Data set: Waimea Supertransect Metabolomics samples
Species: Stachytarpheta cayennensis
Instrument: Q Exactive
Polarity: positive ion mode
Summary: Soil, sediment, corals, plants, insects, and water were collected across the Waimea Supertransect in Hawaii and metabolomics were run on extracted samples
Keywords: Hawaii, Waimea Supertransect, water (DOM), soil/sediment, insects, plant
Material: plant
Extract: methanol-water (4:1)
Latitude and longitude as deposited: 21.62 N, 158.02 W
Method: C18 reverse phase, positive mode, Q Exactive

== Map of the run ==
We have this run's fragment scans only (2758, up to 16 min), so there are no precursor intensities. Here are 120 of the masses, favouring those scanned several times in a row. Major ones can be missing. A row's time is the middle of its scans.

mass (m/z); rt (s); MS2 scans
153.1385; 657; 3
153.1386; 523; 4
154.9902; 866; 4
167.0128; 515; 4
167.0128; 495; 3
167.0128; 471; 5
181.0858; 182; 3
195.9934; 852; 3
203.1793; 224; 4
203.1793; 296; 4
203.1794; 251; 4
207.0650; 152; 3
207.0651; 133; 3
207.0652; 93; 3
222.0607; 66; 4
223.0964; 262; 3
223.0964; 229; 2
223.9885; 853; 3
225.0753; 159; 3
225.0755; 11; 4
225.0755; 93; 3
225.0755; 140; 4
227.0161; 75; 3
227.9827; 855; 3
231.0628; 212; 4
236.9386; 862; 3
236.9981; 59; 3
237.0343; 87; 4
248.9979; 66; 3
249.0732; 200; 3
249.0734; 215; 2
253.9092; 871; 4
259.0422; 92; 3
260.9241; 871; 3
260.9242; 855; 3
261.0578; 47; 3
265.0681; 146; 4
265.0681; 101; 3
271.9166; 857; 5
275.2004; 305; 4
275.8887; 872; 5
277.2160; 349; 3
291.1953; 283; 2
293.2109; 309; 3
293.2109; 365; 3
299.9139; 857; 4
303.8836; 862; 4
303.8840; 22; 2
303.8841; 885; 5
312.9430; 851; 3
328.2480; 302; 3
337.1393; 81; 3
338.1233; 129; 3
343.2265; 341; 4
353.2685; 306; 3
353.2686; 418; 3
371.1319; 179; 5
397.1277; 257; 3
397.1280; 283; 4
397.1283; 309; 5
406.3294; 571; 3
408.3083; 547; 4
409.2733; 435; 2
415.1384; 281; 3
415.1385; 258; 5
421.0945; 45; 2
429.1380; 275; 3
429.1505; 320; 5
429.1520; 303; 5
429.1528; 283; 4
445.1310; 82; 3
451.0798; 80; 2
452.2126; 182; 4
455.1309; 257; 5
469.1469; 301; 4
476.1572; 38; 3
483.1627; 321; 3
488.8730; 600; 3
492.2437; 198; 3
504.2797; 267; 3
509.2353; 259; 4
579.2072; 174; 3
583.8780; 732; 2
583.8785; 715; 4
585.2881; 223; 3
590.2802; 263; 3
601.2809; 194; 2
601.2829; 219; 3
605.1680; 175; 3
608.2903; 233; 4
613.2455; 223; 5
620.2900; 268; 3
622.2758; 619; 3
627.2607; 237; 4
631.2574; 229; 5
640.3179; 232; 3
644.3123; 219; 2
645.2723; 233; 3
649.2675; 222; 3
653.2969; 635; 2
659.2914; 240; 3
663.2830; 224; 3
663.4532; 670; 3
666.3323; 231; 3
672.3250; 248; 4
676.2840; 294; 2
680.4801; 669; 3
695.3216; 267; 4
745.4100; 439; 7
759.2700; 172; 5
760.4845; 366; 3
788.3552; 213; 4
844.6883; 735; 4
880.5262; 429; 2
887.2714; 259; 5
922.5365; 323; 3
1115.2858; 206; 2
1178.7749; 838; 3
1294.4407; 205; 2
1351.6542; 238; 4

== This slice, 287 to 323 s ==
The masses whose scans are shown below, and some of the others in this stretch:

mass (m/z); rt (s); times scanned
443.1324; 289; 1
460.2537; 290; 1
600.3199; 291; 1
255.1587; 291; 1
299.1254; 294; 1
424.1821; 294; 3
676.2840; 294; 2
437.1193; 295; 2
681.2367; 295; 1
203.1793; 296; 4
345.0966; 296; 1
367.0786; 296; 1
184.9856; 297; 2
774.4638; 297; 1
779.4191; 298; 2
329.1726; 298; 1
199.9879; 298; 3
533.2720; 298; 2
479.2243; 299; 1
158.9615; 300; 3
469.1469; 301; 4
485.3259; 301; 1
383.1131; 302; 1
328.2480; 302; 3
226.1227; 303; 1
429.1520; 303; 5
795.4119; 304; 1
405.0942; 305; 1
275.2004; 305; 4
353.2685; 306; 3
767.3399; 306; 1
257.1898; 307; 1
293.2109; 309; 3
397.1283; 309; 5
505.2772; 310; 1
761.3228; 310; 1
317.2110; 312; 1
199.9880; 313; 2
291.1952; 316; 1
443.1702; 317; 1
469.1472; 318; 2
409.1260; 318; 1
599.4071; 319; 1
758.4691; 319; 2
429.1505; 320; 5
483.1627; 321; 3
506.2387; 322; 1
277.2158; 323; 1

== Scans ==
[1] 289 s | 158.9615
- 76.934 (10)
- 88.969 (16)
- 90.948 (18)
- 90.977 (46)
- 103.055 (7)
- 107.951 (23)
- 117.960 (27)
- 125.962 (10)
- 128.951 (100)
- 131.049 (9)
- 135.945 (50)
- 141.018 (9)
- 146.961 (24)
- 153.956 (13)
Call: Likely salt cluster ion.

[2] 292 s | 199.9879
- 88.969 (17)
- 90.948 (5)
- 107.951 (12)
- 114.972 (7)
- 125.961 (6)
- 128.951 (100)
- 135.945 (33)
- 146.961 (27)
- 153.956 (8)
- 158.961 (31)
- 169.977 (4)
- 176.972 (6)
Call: Likely inorganic or metal-containing ion.

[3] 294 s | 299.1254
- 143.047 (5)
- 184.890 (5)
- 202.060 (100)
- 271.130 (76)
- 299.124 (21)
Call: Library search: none. Candidate ion formulas, none certain: C11H24O7P+, score 0.24; C16H20NaO4+, score 0.11. Precursor loses CO to 271.130.

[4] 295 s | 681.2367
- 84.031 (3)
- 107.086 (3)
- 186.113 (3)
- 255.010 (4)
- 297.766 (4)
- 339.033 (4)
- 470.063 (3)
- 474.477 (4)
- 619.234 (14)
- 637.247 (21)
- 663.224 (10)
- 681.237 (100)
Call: Ion formula probably C30H42NaO16+. A better scan would help confirm this.

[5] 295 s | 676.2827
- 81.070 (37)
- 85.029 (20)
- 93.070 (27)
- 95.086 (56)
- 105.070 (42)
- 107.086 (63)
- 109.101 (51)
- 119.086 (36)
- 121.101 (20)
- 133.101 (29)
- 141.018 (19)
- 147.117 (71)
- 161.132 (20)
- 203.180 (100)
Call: Ion C30H46NO16+, likely [M+NH4]+ of C30H42O16; structure open.
Peaks:
- 81.070: C6H9+
- 85.029: C4H5O2+
- 93.070: C7H9+
- 95.086: C7H11+
- 105.070: C8H9+
- 107.086: C8H11+
- 109.101: C8H13+
- 119.086: C9H11+
- 121.101: C9H13+
- 133.101: C10H13+
- 141.018: C6H5O4+
- 147.117: C11H15+
- 161.132: C12H17+
- 203.180: C15H23+

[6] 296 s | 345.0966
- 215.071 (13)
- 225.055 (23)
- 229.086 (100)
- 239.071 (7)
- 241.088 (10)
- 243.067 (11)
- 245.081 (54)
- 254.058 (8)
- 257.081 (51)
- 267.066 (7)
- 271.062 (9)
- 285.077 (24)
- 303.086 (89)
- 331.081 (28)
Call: Ion C18H17O7+, likely [M+H]+ of C18H16O7; structure open.
Structure candidates for C18H16O7 [M+H]+, most likely first:
- Trypacidin, COC(=O)C1=CC(=O)C=C(OC)C12Oc1cc(C)cc(OC)c1C2=O (0.10)
- COC(=O)C12Oc3cc(C)cc(O)c3C(=O)C1=CC=CC2OC(C)=O (0.05)
- COC(=O)c1c(O)cc2c(c1C)Oc1cc(OC)cc(C)c1C(=O)O2 (in silico) (0.03)
- not listed (0.82)
Peaks:
- 215.071: C13H11O3+ (C5H6O4 lost)
- 225.055: C14H9O3+ (C4H8O4 lost)
- 229.086: C14H13O3+ (C4H4O4 lost)
- 239.071: C15H11O3+ (C3H6O4 lost)
- 243.067: C14H11O4+ (C4H6O3 lost)
- 245.081: C14H13O4+ (C4H4O3 lost)
- 257.081: C15H13O4+ (C3H4O3 lost)
- 267.066: C16H11O4+ (C2H6O3 lost)
- 285.077: C16H13O5+ (C2H4O2 lost)
- 303.086: C16H15O6+ (C2H2O lost)
- 331.081: C17H15O7+ (CH2 lost)

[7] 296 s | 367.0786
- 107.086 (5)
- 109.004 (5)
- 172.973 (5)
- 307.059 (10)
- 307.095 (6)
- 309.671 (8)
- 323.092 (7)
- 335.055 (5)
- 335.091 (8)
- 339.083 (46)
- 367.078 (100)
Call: Appears at about the same time as scan 6, and the two masses fit one molecule, C18H16O7, as [M+H]+ there and [M+Na]+ here. That would make the ion C18H16NaO7+.
Peaks:
- 107.086: C8H11+
- 307.059: C16H12NaO5+ (C2H4O2 lost)
- 339.083: C17H16NaO6+ (CO lost)
- 367.078: C18H16NaO7+ precursor

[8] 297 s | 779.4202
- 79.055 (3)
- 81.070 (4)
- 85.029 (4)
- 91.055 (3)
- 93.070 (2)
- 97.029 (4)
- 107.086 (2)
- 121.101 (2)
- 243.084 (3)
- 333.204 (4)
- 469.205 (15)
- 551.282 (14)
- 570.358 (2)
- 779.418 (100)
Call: Ion formula probably C39H64NaO14+.
Peaks:
- 79.055: C6H7+
- 81.070: C6H9+
- 85.029: C4H5O2+
- 91.055: C7H7+
- 93.070: C7H9+
- 97.029: C5H5O2+
- 107.086: C8H11+
- 121.101: C9H13+
- 243.084: C9H16NaO6+
- 333.204: C18H30NaO4+
- 469.205: C21H34NaO10+
- 551.282: C27H44NaO10+
- 779.418: C39H64NaO14+ precursor

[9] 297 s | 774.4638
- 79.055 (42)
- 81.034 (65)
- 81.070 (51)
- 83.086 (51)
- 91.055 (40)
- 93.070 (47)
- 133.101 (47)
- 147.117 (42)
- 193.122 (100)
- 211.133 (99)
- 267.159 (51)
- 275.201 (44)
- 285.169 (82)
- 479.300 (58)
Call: Ion C39H68NO14+, likely [M+NH4]+ of C39H64O14; structure open.
Peaks:
- 79.055: C6H7+
- 81.034: C5H5O+
- 81.070: C6H9+
- 83.086: C6H11+
- 91.055: C7H7+
- 93.070: C7H9+
- 133.101: C10H13+
- 147.117: C11H15+
- 193.122: C12H17O2+
- 211.133: C12H19O3+
- 267.159: C15H23O4+
- 275.201: C18H27O2+
- 285.169: C15H25O5+
- 479.300: C27H43O7+

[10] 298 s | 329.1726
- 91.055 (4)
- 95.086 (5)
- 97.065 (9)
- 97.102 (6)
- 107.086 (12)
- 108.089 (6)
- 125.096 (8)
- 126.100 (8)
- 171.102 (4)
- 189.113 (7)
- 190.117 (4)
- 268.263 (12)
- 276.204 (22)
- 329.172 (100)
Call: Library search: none. No formula scored well. Low-mass fragments fit 171.102 C9H15O3+, 125.096 C8H13O+, 107.086 C8H11+, 97.102 C7H13+, 97.065 C6H9O+, 95.086 C7H11+, 91.055 C7H7+. Commonly read as 91.055 (benzyl or tropylium), though other structures fit.

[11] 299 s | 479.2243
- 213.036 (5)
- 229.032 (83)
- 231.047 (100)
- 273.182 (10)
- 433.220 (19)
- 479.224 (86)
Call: Ion C23H36NaO9+, likely [M+Na]+ of C23H36O9; structure open.
Peaks:
- 229.032: C7H10NaO7+
- 231.047: C7H12NaO7+
- 273.182: C16H26NaO2+
- 433.220: C22H34NaO7+ (CH2O2 lost)
- 479.224: C23H36NaO9+ precursor

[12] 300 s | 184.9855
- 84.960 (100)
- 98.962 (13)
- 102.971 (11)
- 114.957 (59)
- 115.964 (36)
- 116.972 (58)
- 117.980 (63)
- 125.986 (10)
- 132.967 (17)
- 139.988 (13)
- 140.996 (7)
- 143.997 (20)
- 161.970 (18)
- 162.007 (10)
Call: Likely inorganic or metal-containing ion.

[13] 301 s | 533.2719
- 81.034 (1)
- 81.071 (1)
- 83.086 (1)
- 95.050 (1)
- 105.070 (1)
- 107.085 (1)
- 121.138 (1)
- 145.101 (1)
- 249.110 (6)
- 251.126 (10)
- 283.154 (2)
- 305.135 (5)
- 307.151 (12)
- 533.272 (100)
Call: Ion C27H42NaO9+, likely [M+Na]+ of C27H42O9; structure open.
Peaks:
- 81.034: C5H5O+
- 81.071: C6H9+
- 83.086: C6H11+
- 95.050: C6H7O+
- 105.070: C8H9+
- 107.085: C8H11+
- 145.101: C11H13+
- 249.110: C12H18NaO4+
- 251.126: C12H20NaO4+
- 283.154: C15H23O5+
- 533.272: C27H42NaO9+ precursor

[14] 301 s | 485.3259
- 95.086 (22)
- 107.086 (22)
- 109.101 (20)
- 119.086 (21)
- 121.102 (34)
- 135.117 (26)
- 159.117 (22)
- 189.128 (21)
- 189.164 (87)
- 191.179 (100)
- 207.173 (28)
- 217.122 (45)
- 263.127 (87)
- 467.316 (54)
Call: The ion is C30H45O5+.
Peaks:
- 95.086: C7H11+
- 107.086: C8H11+
- 109.101: C8H13+
- 119.086: C9H11+
- 121.102: C9H13+
- 135.117: C10H15+
- 159.117: C12H15+
- 189.128: C13H17O+
- 189.164: C14H21+
- 191.179: C14H23+
- 217.122: C14H17O2+
- 263.127: C15H19O4+
- 467.316: C30H43O4+ (H2O lost)

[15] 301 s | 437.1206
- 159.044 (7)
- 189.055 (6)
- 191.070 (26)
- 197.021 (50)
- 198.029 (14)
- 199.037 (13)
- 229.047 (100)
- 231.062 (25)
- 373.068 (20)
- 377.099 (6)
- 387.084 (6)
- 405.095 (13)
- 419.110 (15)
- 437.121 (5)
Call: Ion C22H22NaO8+, likely [M+Na]+ of C22H22O8; structure open.
Peaks:
- 159.044: C10H7O2+
- 189.055: C11H9O3+
- 191.070: C11H11O3+
- 197.021: C10H6NaO3+
- 198.029: C10H7NaO3+•
- 199.037: C10H8NaO3+
- 229.047: C11H10NaO4+
- 405.095: C21H18NaO7+ (CH4O lost)
- 419.110: C22H20NaO7+ (H2O lost)
- 437.121: C22H22NaO8+ precursor

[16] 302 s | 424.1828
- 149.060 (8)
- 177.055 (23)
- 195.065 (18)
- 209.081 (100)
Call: Ion C17H30NO11+, likely [M+NH4]+ of C17H26O11; structure open.
Structure candidates for C17H26O11 [M+NH4]+, most likely first:
- Ipolamiide, COC(=O)C1=COC(OC2OC(CO)C(O)C(O)C2O)C2C(C)(O)CCC12O (0.29)
- 5,9-epi-penstemoside, COC(=O)C1=COC(OC2OC(CO)C(O)C(O)C2O)C2C(C)CC(O)C12O (0.06)
- Shanzhiside methyl ester, COC(=O)C1=COC(OC2OC(CO)C(O)C(O)C2O)C2C1C(O)CC2(C)O (0.06)
- not listed (0.59)
Peaks:
- 149.060: C9H9O2+
- 177.055: C10H9O3+
- 195.065: C10H11O4+
- 209.081: C11H13O4+

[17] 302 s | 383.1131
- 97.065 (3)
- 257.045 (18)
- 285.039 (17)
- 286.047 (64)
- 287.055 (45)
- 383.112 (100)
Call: Ion C21H19O7+, likely [M+H]+ of C21H18O7; structure open. Class: Flavonoids.
Peaks:
- 97.065: C6H9O+
- 257.045: C14H9O5+ (C7H10O2 lost)
- 285.039: C15H9O6+ (C6H10O lost)
- 286.047: C15H10O6+•
- 287.055: C15H11O6+ (C6H8O lost)
- 383.112: C21H19O7+ precursor

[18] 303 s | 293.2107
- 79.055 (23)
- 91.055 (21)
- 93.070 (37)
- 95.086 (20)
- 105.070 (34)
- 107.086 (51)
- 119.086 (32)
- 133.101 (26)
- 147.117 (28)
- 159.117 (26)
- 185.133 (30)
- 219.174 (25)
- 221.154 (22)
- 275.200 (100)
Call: The ion is C18H29O3+.
Peaks:
- 79.055: C6H7+
- 91.055: C7H7+
- 93.070: C7H9+
- 95.086: C7H11+ (C11H18O3 lost)
- 105.070: C8H9+ (C10H20O3 lost)
- 107.086: C8H11+ (C10H18O3 lost)
- 119.086: C9H11+ (C9H18O3 lost)
- 133.101: C10H13+ (C8H16O3 lost)
- 147.117: C11H15+ (C7H14O3 lost)
- 159.117: C12H15+ (C6H14O3 lost)
- 219.174: C15H23O+ (C3H6O2 lost)
- 221.154: C14H21O2+ (C4H8O lost)
- 275.200: C18H27O2+ (H2O lost)

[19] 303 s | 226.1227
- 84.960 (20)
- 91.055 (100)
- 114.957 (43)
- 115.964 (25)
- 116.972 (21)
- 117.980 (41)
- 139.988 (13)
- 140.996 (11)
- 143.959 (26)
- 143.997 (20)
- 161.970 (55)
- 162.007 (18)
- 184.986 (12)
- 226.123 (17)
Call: The ion is C15H16NO+. Some main peaks are unassigned, so the spectrum may be mixed.

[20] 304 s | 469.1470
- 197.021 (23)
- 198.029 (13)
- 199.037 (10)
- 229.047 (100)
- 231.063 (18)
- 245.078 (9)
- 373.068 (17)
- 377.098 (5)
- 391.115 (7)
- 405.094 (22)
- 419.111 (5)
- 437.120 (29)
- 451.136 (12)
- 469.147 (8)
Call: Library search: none. Candidate ion formulas, none certain: C23H26NaO9+, score 0.79. The first would be C23H26O9 as [M+Na]+. Assuming C23H26NaO9+: assigned product ions: 451.136 C23H24NaO8+, 437.120 C22H22NaO8+, 391.115 C21H20NaO6+, 245.078 C12H14NaO4+, 231.063 C11H12NaO4+, 229.047 C11H10NaO4+, 199.037 C10H8NaO3+, 197.021 C10H6NaO3+.

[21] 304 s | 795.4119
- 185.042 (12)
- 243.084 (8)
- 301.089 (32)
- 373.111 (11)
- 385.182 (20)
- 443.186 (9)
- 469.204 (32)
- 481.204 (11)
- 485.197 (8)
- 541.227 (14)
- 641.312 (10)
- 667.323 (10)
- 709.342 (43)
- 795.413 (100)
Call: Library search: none. No formula scored well.

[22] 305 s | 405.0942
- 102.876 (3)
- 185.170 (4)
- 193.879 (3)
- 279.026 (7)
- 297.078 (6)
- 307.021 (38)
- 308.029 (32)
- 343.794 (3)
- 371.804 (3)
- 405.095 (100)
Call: Comes out with scan 17, and the two masses fit one molecule, C21H18O7, as [M+H]+ there and [M+Na]+ here. The ion is then C21H18NaO7+.

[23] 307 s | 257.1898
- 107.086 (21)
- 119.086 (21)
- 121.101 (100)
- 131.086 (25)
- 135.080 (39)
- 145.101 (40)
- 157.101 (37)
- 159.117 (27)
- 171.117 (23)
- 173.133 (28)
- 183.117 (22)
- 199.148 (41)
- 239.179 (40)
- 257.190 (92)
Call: The ion is C18H25O+.
Peaks:
- 107.086: C8H11+ (C10H14O lost)
- 119.086: C9H11+ (C9H14O lost)
- 121.101: C9H13+ (C9H12O lost)
- 131.086: C10H11+ (C8H14O lost)
- 135.080: C9H11O+ (C9H14 lost)
- 145.101: C11H13+ (C7H12O lost)
- 157.101: C12H13+ (C6H12O lost)
- 159.117: C12H15+ (C6H10O lost)
- 171.117: C13H15+ (C5H10O lost)
- 173.133: C13H17+ (C5H8O lost)
- 183.117: C14H15+ (C4H10O lost)
- 199.148: C15H19+ (C3H6O lost)
- 239.179: C18H23+ (H2O lost)
- 257.190: C18H25O+ precursor

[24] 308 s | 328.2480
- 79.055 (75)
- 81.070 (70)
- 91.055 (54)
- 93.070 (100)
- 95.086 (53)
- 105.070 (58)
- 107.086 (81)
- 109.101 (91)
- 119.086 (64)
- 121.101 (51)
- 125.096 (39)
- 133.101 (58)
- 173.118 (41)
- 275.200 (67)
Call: The ion is C18H34NO4+.
Peaks:
- 79.055: C6H7+
- 81.070: C6H9+
- 91.055: C7H7+
- 93.070: C7H9+
- 95.086: C7H11+
- 105.070: C8H9+
- 107.086: C8H11+
- 109.101: C8H13+
- 119.086: C9H11+
- 121.101: C9H13+
- 125.096: C8H13O+
- 133.101: C10H13+
- 173.118: C9H17O3+ (C9H17NO lost)
- 275.200: C18H27O2+ (2 H2O + NH3 lost)

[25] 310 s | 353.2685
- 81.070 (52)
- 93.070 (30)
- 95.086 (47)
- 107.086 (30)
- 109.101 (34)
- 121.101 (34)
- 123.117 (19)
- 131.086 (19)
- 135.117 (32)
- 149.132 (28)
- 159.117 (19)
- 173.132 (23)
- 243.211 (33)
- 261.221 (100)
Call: The ion is C21H37O4+.
Peaks:
- 81.070: C6H9+
- 93.070: C7H9+
- 95.086: C7H11+
- 107.086: C8H11+
- 109.101: C8H13+
- 121.101: C9H13+
- 123.117: C9H15+
- 131.086: C10H11+
- 135.117: C10H15+
- 149.132: C11H17+
- 159.117: C12H15+
- 173.132: C13H17+
- 243.211: C18H27+
- 261.221: C18H29O+ (C3H8O3 lost)

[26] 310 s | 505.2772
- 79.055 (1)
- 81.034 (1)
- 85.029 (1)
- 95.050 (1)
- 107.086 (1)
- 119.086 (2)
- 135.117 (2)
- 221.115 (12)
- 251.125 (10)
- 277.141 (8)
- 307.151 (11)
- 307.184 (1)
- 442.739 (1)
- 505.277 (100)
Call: Ion C26H42NaO8+, likely [M+Na]+ of C26H42O8; structure open.
Peaks:
- 79.055: C6H7+
- 81.034: C5H5O+
- 85.029: C4H5O2+
- 95.050: C6H7O+
- 107.086: C8H11+
- 119.086: C9H11+
- 135.117: C10H15+
- 221.115: C11H18NaO3+
- 277.141: C14H22NaO4+
- 505.277: C26H42NaO8+ precursor

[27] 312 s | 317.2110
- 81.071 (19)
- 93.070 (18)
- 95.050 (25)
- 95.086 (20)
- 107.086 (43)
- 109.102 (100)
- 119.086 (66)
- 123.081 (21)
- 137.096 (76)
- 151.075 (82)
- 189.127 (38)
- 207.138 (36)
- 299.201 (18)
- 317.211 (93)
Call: Ion C20H29O3+, likely [M+H]+ of C20H28O3; structure open.
Structure candidates for C20H28O3 [M+H]+, most likely first:
- hydroxyretinoate, CC(C=CC1=C(C)C(O)CCC1(C)C)=CC=CC(C)=CC(=O)O (0.18)
- CC(C=CC1=C(C)C(=O)C(O)CC1(C)C)=CC=CC(C)=CCO (0.07)
- CC(C=CC=C(C)C=CC(=O)C1(C)CC(O)CC1(C)C)=CC=O (0.05)
- CC(C=CC=C(C)C=CC12OC1(C)CC(O)CC2(C)C)=CC=O (in silico) (0.03)
- not listed (0.67)
Peaks:
- 81.071: C6H9+
- 93.070: C7H9+
- 95.050: C6H7O+
- 95.086: C7H11+
- 107.086: C8H11+
- 109.102: C8H13+
- 119.086: C9H11+ (C11H18O3 lost)
- 123.081: C8H11O+ (C12H18O2 lost)
- 137.096: C9H13O+ (C11H16O2 lost)
- 151.075: C9H11O2+ (C11H18O lost)
- 189.127: C13H17O+ (C7H12O2 lost)
- 207.138: C13H19O2+ (C7H10O lost)
- 299.201: C20H27O2+ (H2O lost)
- 317.211: C20H29O3+ precursor

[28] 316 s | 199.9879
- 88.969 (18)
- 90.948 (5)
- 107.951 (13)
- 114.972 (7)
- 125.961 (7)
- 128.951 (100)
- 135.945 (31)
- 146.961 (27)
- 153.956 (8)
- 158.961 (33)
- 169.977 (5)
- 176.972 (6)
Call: Likely inorganic or metal-containing ion.

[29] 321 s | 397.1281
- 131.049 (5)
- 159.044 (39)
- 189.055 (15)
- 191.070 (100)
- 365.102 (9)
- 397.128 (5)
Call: The ion is C22H21O7+.
Peaks:
- 131.049: C9H7O+
- 159.044: C10H7O2+
- 189.055: C11H9O3+
- 191.070: C11H11O3+
- 365.102: C21H17O6+ (CH4O lost)
- 397.128: C22H21O7+ precursor

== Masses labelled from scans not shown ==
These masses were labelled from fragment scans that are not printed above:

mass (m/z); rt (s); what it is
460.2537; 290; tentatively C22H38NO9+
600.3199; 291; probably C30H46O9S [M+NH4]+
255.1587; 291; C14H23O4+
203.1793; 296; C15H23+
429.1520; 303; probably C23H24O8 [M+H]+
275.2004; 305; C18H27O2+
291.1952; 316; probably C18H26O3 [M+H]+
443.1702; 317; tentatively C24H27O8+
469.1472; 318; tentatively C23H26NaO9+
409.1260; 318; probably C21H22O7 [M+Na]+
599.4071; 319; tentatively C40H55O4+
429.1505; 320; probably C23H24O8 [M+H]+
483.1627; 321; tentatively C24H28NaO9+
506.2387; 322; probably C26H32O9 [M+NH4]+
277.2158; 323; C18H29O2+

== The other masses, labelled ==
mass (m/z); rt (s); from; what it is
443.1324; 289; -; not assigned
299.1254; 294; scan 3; not assigned
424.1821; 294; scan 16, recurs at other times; probably C17H26O11 [M+NH4]+ (perhaps background, or a peak's tail)
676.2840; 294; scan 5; probably C30H42O16 [M+NH4]+
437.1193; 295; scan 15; probably C22H22O8 [M+Na]+
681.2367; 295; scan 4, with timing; probably [M+Na]+ of the molecule that gives 676.2840 (C30H42O16)
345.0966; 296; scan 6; probably C18H16O7 [M+H]+
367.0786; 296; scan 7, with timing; probably [M+Na]+ of the molecule that gives 345.0966 (C18H16O7)
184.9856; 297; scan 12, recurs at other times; probably an inorganic or metal-containing ion (perhaps background, or a peak's tail)
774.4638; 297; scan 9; probably C39H64O14 [M+NH4]+
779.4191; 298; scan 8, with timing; probably [M+Na]+ of the molecule that gives 774.4638 (C39H64O14)
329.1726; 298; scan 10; not assigned
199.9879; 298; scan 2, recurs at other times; probably an inorganic or metal-containing ion (perhaps background, or a peak's tail)
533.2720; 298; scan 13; probably C27H42O9 [M+Na]+
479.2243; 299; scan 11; probably C23H36O9 [M+Na]+
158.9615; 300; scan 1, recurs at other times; probably a salt cluster ion (perhaps background, or a peak's tail)
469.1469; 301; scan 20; not assigned
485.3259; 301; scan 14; C30H45O5+
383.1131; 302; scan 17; probably C21H18O7 [M+H]+
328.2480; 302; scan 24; C18H34NO4+
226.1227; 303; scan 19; probably C15H16NO+ (the spectrum may be mixed)
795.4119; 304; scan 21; not assigned
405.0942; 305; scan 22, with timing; probably [M+Na]+ of the molecule that gives 383.1131 (C21H18O7)
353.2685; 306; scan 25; C21H37O4+
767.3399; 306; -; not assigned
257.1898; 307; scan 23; C18H25O+
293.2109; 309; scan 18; C18H29O3+
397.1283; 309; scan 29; C22H21O7+
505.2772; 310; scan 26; probably C26H42O8 [M+Na]+
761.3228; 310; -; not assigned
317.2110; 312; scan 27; probably C20H28O3 [M+H]+
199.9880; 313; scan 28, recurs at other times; probably an inorganic or metal-containing ion (perhaps background, or a peak's tail)
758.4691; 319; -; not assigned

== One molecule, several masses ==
- At 294 s, 2 masses probably come from one molecule, C30H42O16: 676.2840 [M+NH4]+ and 681.2367 [M+Na]+.
- At 296 s, 2 masses probably come from one molecule, C18H16O7: 345.0966 [M+H]+ and 367.0786 [M+Na]+.
- At 297 s, 2 masses probably come from one molecule, C39H64O14: 774.4638 [M+NH4]+ and 779.4191 [M+Na]+.
- At 302 s, 2 masses probably come from one molecule, C21H18O7: 383.1131 [M+H]+ and 405.0942 [M+Na]+.